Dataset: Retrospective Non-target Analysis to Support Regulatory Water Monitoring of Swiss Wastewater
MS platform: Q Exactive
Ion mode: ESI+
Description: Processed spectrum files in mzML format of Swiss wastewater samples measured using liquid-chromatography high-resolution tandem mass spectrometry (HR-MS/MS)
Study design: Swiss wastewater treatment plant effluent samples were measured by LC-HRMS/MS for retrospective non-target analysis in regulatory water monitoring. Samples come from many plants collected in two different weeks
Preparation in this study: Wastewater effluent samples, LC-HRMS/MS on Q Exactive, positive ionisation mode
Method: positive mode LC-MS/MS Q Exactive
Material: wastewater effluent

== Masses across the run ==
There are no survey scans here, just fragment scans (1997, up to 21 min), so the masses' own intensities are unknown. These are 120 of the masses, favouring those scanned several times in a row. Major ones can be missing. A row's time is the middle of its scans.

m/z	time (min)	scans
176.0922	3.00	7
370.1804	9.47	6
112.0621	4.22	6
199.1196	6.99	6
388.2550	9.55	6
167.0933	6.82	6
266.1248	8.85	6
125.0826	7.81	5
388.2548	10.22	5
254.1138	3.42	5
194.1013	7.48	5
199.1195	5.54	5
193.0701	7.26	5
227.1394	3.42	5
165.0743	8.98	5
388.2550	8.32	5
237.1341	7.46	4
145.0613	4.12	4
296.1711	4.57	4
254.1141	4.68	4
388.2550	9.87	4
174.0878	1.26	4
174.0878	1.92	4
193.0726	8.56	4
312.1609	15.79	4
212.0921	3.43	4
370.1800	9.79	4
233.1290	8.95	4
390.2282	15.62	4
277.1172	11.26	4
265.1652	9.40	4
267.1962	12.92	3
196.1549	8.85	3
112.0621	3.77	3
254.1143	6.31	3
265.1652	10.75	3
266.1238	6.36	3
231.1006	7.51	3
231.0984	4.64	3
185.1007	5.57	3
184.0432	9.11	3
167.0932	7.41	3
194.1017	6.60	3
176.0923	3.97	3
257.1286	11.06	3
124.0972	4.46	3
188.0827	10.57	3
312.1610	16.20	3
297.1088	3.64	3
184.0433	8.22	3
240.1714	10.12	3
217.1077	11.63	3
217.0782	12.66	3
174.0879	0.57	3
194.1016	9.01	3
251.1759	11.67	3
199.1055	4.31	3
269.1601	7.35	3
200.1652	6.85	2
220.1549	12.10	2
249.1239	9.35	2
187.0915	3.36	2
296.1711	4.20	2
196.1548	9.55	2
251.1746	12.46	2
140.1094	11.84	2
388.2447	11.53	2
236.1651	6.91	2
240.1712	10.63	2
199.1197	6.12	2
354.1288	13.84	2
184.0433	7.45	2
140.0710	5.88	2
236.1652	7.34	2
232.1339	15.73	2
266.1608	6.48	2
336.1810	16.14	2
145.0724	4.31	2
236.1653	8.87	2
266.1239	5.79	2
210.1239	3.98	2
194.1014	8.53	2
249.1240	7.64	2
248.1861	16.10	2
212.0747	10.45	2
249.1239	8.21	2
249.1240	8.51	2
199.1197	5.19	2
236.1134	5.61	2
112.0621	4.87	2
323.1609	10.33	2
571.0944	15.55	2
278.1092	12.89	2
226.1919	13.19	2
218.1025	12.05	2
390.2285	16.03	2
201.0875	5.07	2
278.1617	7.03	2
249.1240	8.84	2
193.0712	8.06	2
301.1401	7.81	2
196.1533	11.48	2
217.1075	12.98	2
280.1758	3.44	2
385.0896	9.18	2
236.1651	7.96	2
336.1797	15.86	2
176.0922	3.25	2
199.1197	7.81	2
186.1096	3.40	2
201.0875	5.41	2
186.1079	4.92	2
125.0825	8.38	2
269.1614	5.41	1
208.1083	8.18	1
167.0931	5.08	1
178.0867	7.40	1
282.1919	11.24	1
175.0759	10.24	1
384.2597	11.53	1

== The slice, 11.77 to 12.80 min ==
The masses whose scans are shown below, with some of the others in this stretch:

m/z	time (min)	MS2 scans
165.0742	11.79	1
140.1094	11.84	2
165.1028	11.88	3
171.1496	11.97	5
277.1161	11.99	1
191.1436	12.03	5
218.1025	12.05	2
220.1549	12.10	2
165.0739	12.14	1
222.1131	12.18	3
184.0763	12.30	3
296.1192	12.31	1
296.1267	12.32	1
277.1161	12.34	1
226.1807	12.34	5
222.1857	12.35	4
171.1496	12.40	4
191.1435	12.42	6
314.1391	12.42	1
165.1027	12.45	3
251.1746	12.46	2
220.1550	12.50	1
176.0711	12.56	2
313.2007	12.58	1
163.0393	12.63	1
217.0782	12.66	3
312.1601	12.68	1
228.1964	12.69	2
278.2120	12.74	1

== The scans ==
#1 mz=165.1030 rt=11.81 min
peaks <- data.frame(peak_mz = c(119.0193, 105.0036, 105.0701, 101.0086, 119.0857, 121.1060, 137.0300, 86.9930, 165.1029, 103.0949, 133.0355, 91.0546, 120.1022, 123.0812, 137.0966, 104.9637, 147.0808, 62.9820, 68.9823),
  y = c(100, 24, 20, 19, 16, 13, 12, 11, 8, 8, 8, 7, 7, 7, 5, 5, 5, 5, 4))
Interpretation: Tentative composition C9H13N2O+. The call may need more than this one scan.

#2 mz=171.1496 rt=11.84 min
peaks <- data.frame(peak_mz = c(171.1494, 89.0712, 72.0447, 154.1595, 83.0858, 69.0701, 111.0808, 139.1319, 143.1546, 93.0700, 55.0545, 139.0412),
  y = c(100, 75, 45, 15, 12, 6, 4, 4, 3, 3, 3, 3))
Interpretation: Tentatively 3-Cyclohexyl-1,1-dimethylurea, CN(C)C(=O)NC1CCCCC1 (C9H18N2O, [M+H]+).
Annotated peaks: 55.0545 = C4H7+; 69.0701 = C5H9+; 72.0447 = C3H6NO+ (C6H13N lost); 83.0858 = C6H11+ (C3H8N2O lost); 89.0712 = C3H9N2O+ (C6H10 lost); 93.0700 = C7H9+; 111.0808 = C7H11O+ (C2H8N2 lost); 143.1546 = C8H19N2+ (CO lost); 171.1494 = C9H19N2O+ precursor
Possible structures for C9H18N2O [M+H]+ (probability): 3-Cyclohexyl-1,1-dimethylurea, CN(C)C(=O)NC1CCCCC1 63%; none of these 37%

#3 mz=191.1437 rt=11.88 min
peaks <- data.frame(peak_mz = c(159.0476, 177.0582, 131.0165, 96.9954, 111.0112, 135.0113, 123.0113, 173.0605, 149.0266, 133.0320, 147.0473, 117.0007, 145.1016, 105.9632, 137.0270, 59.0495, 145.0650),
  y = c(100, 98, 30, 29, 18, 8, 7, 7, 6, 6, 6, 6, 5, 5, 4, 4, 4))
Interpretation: Tentative composition C13H19O+. Some main peaks are unassigned, so the spectrum may be mixed.

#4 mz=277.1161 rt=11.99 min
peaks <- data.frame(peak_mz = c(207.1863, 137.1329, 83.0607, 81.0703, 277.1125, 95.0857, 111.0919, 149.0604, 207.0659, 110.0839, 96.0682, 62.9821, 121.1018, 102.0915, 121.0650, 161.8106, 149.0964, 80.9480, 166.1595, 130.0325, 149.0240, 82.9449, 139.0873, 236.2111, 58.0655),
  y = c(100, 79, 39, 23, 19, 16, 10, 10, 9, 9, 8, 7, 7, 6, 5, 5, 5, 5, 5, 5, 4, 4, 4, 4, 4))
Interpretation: Small ions: 121.1018 C9H13+, 121.0650 C8H9O+, 111.0919 C6H11N2+, 102.0915 C5H12NO+, 95.0857 C7H11+, 83.0607 C4H7N2+, 81.0703 C6H9+. No confident formula. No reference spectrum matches.

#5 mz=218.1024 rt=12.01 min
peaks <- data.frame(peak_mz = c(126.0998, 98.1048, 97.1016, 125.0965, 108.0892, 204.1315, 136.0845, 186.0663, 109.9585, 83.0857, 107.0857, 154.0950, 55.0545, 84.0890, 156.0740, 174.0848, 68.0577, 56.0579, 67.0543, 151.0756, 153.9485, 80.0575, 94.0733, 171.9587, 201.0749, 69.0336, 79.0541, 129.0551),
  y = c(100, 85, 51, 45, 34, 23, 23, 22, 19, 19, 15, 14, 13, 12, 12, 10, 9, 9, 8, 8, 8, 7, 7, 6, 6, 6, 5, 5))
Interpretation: Small ions: 83.0857 C6H11+, 79.0541 C6H7+, 69.0336 C4H5O+, 67.0543 C5H7+, 55.0545 C4H7+. No confident formula. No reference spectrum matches.

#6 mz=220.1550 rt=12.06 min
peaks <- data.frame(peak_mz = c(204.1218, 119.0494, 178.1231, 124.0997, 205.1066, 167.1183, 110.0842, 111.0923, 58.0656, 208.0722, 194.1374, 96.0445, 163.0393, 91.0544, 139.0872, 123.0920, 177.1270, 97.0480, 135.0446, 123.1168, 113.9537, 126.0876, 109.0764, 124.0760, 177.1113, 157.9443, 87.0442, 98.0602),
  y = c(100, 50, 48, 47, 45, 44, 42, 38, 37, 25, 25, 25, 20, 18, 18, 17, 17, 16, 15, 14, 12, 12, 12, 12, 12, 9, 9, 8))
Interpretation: Tentative composition C10H22NO4+. A better scan would help confirm this. Some main peaks are unassigned, so the spectrum may be mixed.

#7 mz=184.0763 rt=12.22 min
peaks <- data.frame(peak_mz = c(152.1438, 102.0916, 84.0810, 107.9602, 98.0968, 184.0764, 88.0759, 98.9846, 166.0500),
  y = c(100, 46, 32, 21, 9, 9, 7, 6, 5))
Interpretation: Small ions: 88.0759 C4H10NO+. No confident formula. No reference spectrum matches.

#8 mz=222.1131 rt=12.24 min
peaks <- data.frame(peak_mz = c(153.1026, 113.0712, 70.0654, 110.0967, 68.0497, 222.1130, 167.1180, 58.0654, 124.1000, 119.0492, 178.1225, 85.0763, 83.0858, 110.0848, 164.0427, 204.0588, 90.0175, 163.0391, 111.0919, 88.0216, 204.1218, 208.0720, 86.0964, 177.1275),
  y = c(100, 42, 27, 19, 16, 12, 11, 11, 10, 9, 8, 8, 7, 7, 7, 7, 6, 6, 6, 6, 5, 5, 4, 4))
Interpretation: Tentative composition C12H16NO3+. The call may need more than this one scan. Some main peaks are unassigned, so the spectrum may be mixed.

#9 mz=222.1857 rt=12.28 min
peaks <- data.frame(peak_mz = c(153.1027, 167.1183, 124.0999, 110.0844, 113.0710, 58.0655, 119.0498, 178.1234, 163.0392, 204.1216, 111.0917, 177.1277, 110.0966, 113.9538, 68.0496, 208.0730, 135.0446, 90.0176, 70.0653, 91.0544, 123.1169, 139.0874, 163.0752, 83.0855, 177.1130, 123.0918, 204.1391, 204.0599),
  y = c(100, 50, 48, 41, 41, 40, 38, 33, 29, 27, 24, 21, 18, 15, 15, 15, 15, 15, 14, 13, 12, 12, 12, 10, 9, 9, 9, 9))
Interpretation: C14H24NO+; most likely C14H23NO as [M+H]+. No structure assigned. Some main peaks are unassigned, so the spectrum may be mixed.

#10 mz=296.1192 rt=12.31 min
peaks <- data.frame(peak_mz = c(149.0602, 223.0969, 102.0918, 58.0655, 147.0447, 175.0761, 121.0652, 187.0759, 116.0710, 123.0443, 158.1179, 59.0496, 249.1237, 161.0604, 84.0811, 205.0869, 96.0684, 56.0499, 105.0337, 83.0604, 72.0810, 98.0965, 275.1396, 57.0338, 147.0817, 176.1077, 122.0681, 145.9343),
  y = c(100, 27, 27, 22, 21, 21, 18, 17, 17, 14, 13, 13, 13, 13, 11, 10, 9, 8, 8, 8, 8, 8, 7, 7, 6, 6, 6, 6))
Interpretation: Small ions: 84.0811 C5H10N+, 83.0604 C4H7N2+, 72.0810 C4H10N+, 59.0496 C3H7O+, 58.0655 C3H8N+, 57.0338 C3H5O+, 56.0499 C3H6N+. No confident formula. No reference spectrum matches.

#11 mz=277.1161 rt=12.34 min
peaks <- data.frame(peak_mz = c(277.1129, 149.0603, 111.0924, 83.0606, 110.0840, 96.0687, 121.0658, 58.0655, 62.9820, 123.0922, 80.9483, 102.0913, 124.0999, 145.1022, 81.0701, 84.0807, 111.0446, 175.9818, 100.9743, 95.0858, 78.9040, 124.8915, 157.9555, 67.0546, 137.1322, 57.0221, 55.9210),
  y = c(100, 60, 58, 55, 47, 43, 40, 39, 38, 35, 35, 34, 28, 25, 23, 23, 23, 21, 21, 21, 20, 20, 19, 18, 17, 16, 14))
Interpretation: Small ions: 123.0922 C7H11N2+, 111.0924 C6H11N2+, 111.0446 C6H7O2+, 102.0913 C5H12NO+, 95.0858 C7H11+, 84.0807 C5H10N+, 83.0606 C4H7N2+, 81.0701 C6H9+, 67.0546 C5H7+, 58.0655 C3H8N+. No confident formula. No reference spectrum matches.

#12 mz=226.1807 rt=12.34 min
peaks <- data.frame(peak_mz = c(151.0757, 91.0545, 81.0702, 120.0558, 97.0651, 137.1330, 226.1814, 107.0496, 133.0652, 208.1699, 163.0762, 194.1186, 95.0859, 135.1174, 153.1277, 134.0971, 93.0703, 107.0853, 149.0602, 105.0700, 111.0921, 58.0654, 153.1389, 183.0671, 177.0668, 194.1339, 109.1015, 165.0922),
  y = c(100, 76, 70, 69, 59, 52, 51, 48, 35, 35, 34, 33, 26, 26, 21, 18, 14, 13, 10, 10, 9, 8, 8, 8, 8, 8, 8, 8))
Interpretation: Ion formula C13H24NO2+; adduct and structure open. A better scan would help confirm this.
Annotated peaks: 58.0654 = C3H8N+; 81.0702 = C6H9+; 91.0545 = C7H7+; 93.0703 = C7H9+; 95.0859 = C7H11+; 97.0651 = C6H9O+; 105.0700 = C8H9+; 107.0496 = C7H7O+; 107.0853 = C8H11+; 109.1015 = C8H13+; 135.1174 = C10H15+ (C3H9NO2 lost); 137.1330 = C10H17+ (C3H7NO2 lost); 153.1277 = C10H17O+ (C3H7NO lost); 208.1699 = C13H22NO+ (H2O lost); 226.1814 = C13H24NO2+ precursor

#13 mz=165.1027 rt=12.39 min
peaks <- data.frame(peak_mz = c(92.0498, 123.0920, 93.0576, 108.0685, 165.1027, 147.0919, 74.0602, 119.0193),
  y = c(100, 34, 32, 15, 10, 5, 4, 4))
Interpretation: [M+H]+ of C9H12N2O; probably N-methyl-N'-phenylacetohydrazide, CC(=O)N(C)Nc1ccccc1 or a near isomer.
Annotated peaks: 74.0602 = C3H8NO+ (C6H5N lost); 92.0498 = C6H6N+ (C3H7NO lost); 93.0576 = C6H7N+•; 108.0685 = C6H8N2+•; 123.0920 = C7H11N2+ (C2H2O lost); 147.0919 = C9H11N2+ (H2O lost); 165.1027 = C9H13N2O+ precursor
Possible structures for C9H12N2O [M+H]+ (probability): N-methyl-N'-phenylacetohydrazide, CC(=O)N(C)Nc1ccccc1 43%; none of these 57%

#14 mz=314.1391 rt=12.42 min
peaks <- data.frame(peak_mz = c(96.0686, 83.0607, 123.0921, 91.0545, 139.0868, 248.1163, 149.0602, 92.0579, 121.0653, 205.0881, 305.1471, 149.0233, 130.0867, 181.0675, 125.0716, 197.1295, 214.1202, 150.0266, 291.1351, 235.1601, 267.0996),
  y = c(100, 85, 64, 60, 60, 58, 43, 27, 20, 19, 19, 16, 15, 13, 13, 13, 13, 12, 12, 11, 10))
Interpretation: Small ions: 139.0868 C7H11N2O+, 130.0867 C6H12NO2+, 125.0716 C6H9N2O+, 123.0921 C7H11N2+, 121.0653 C8H9O+, 91.0545 C7H7+, 83.0607 C4H7N2+. No confident formula. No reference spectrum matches.

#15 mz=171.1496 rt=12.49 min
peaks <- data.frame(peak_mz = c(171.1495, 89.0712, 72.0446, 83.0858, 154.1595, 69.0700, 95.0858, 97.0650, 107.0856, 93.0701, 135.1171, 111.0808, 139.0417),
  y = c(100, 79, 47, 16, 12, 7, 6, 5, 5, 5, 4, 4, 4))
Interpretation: Tentatively 3-Cyclohexyl-1,1-dimethylurea, CN(C)C(=O)NC1CCCCC1 (C9H18N2O, [M+H]+).
Annotated peaks: 69.0700 = C5H9+; 72.0446 = C3H6NO+ (C6H13N lost); 83.0858 = C6H11+ (C3H8N2O lost); 89.0712 = C3H9N2O+ (C6H10 lost); 93.0701 = C7H9+; 95.0858 = C7H11+ (C2H8N2O lost); 97.0650 = C6H9O+ (C3H10N2 lost); 107.0856 = C8H11+; 111.0808 = C7H11O+ (C2H8N2 lost); 171.1495 = C9H19N2O+ precursor
Possible structures for C9H18N2O [M+H]+ (probability): 3-Cyclohexyl-1,1-dimethylurea, CN(C)C(=O)NC1CCCCC1 63%; none of these 37%

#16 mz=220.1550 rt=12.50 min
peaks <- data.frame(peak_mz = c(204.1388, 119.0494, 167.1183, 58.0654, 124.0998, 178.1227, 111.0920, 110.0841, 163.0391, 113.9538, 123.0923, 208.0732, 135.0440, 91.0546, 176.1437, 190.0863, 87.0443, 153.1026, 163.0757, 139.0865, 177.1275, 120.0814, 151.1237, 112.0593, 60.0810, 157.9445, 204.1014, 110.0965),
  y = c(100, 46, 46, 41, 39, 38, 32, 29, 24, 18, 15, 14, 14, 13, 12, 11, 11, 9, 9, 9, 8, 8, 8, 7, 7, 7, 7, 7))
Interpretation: Small ions: 151.1237 C9H15N2+, 123.0923 C7H11N2+, 111.0920 C6H11N2+, 87.0443 C4H7O2+, 60.0810 C3H10N+, 58.0654 C3H8N+. No confident formula. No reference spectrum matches.

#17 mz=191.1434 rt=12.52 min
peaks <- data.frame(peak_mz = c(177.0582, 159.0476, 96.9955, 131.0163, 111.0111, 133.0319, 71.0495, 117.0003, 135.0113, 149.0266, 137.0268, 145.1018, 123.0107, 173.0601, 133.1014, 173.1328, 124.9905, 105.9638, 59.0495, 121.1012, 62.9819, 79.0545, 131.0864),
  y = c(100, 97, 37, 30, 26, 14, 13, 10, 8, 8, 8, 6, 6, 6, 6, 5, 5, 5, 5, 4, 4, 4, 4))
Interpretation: Tentative composition C13H19O+. Some main peaks are unassigned, so the spectrum may be mixed.

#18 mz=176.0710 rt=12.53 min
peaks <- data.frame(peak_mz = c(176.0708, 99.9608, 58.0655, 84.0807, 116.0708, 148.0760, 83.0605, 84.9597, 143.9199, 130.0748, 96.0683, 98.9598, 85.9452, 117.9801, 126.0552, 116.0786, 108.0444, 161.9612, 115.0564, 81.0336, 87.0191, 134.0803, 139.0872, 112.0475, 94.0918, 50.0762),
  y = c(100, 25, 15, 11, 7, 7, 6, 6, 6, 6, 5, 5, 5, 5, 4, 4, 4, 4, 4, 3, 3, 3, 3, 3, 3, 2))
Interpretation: Ion formula C10H10NO2+; adduct and structure open. A better scan would help confirm this.

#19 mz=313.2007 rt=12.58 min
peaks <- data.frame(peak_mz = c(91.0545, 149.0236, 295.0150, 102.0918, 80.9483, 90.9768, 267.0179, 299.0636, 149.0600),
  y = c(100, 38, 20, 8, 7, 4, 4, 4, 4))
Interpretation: Small ions: 102.0918 C5H12NO+, 91.0545 C7H7+. No confident formula. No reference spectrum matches.

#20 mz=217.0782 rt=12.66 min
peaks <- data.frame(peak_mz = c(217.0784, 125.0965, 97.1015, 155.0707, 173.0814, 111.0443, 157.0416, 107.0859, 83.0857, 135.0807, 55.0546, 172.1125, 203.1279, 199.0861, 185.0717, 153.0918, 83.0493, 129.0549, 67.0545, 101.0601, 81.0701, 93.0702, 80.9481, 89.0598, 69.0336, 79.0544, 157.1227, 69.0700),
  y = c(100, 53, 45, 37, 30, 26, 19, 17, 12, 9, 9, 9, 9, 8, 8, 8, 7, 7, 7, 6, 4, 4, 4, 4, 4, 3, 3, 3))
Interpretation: Tentative composition C13H14OP+. The call may need more than this one scan.

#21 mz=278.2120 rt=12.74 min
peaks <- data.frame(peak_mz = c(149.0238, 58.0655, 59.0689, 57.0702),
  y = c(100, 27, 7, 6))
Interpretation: Ion formula C17H28NO2+; adduct and structure open. Some main peaks are unassigned, so the spectrum may be mixed.

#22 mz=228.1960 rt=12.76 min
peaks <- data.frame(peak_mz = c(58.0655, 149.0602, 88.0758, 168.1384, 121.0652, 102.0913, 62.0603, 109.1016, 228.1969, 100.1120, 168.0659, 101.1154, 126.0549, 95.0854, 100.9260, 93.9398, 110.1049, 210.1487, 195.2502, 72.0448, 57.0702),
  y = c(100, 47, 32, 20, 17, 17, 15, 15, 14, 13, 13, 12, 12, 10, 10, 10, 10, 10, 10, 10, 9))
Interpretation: Ion formula C13H26NO2+; adduct and structure open. A better scan would help confirm this.
Annotated peaks: 57.0702 = C4H9+; 58.0655 = C3H8N+; 62.0603 = C2H8NO+; 72.0448 = C3H6NO+; 88.0758 = C4H10NO+; 95.0854 = C7H11+; 100.1120 = C6H14N+; 102.0913 = C5H12NO+; 109.1016 = C8H13+; 121.0652 = C8H9O+; 168.1384 = C10H18NO+ (C3H8O lost); 228.1969 = C13H26NO2+ precursor

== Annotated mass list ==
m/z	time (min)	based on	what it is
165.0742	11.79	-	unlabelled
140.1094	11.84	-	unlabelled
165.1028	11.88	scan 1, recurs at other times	tentatively C9H13N2O+ (perhaps background, or a peak's tail)
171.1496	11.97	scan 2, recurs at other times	tentatively 3-Cyclohexyl-1,1-dimethylurea, C9H18N2O [M+H]+ (perhaps background, or a peak's tail)
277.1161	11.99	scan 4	unlabelled
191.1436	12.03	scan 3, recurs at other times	tentatively C13H19O+ (the spectrum may be mixed) (perhaps background, or a peak's tail)
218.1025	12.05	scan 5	unlabelled
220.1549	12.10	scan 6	tentatively C10H22NO4+ (the spectrum may be mixed)
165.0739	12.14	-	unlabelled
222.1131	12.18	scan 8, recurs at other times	tentatively C12H16NO3+ (the spectrum may be mixed) (perhaps background, or a peak's tail)
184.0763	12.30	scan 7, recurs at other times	unlabelled (perhaps background, or a peak's tail)
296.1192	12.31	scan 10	unlabelled
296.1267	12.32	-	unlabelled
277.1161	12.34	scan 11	unlabelled
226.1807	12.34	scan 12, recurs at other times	probably C13H24NO2+ (perhaps background, or a peak's tail)
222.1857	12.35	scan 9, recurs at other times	probably C14H23NO [M+H]+ (the spectrum may be mixed) (perhaps background, or a peak's tail)
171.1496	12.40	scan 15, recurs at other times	tentatively 3-Cyclohexyl-1,1-dimethylurea, C9H18N2O [M+H]+ (perhaps background, or a peak's tail)
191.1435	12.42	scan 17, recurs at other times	tentatively C13H19O+ (the spectrum may be mixed) (perhaps background, or a peak's tail)
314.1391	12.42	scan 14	unlabelled
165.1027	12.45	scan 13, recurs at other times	likely N-methyl-N'-phenylacetohydrazide or an isomer, C9H12N2O [M+H]+ (perhaps background, or a peak's tail)
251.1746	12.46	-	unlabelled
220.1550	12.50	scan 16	unlabelled
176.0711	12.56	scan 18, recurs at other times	probably C10H10NO2+ (perhaps background, or a peak's tail)
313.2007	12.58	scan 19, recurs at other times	unlabelled (perhaps background, or a peak's tail)
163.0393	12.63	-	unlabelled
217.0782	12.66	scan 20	tentatively C13H14OP+
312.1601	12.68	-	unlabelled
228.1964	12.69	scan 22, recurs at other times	probably C13H26NO2+ (perhaps background, or a peak's tail)
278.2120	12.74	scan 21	probably C17H28NO2+ (the spectrum may be mixed)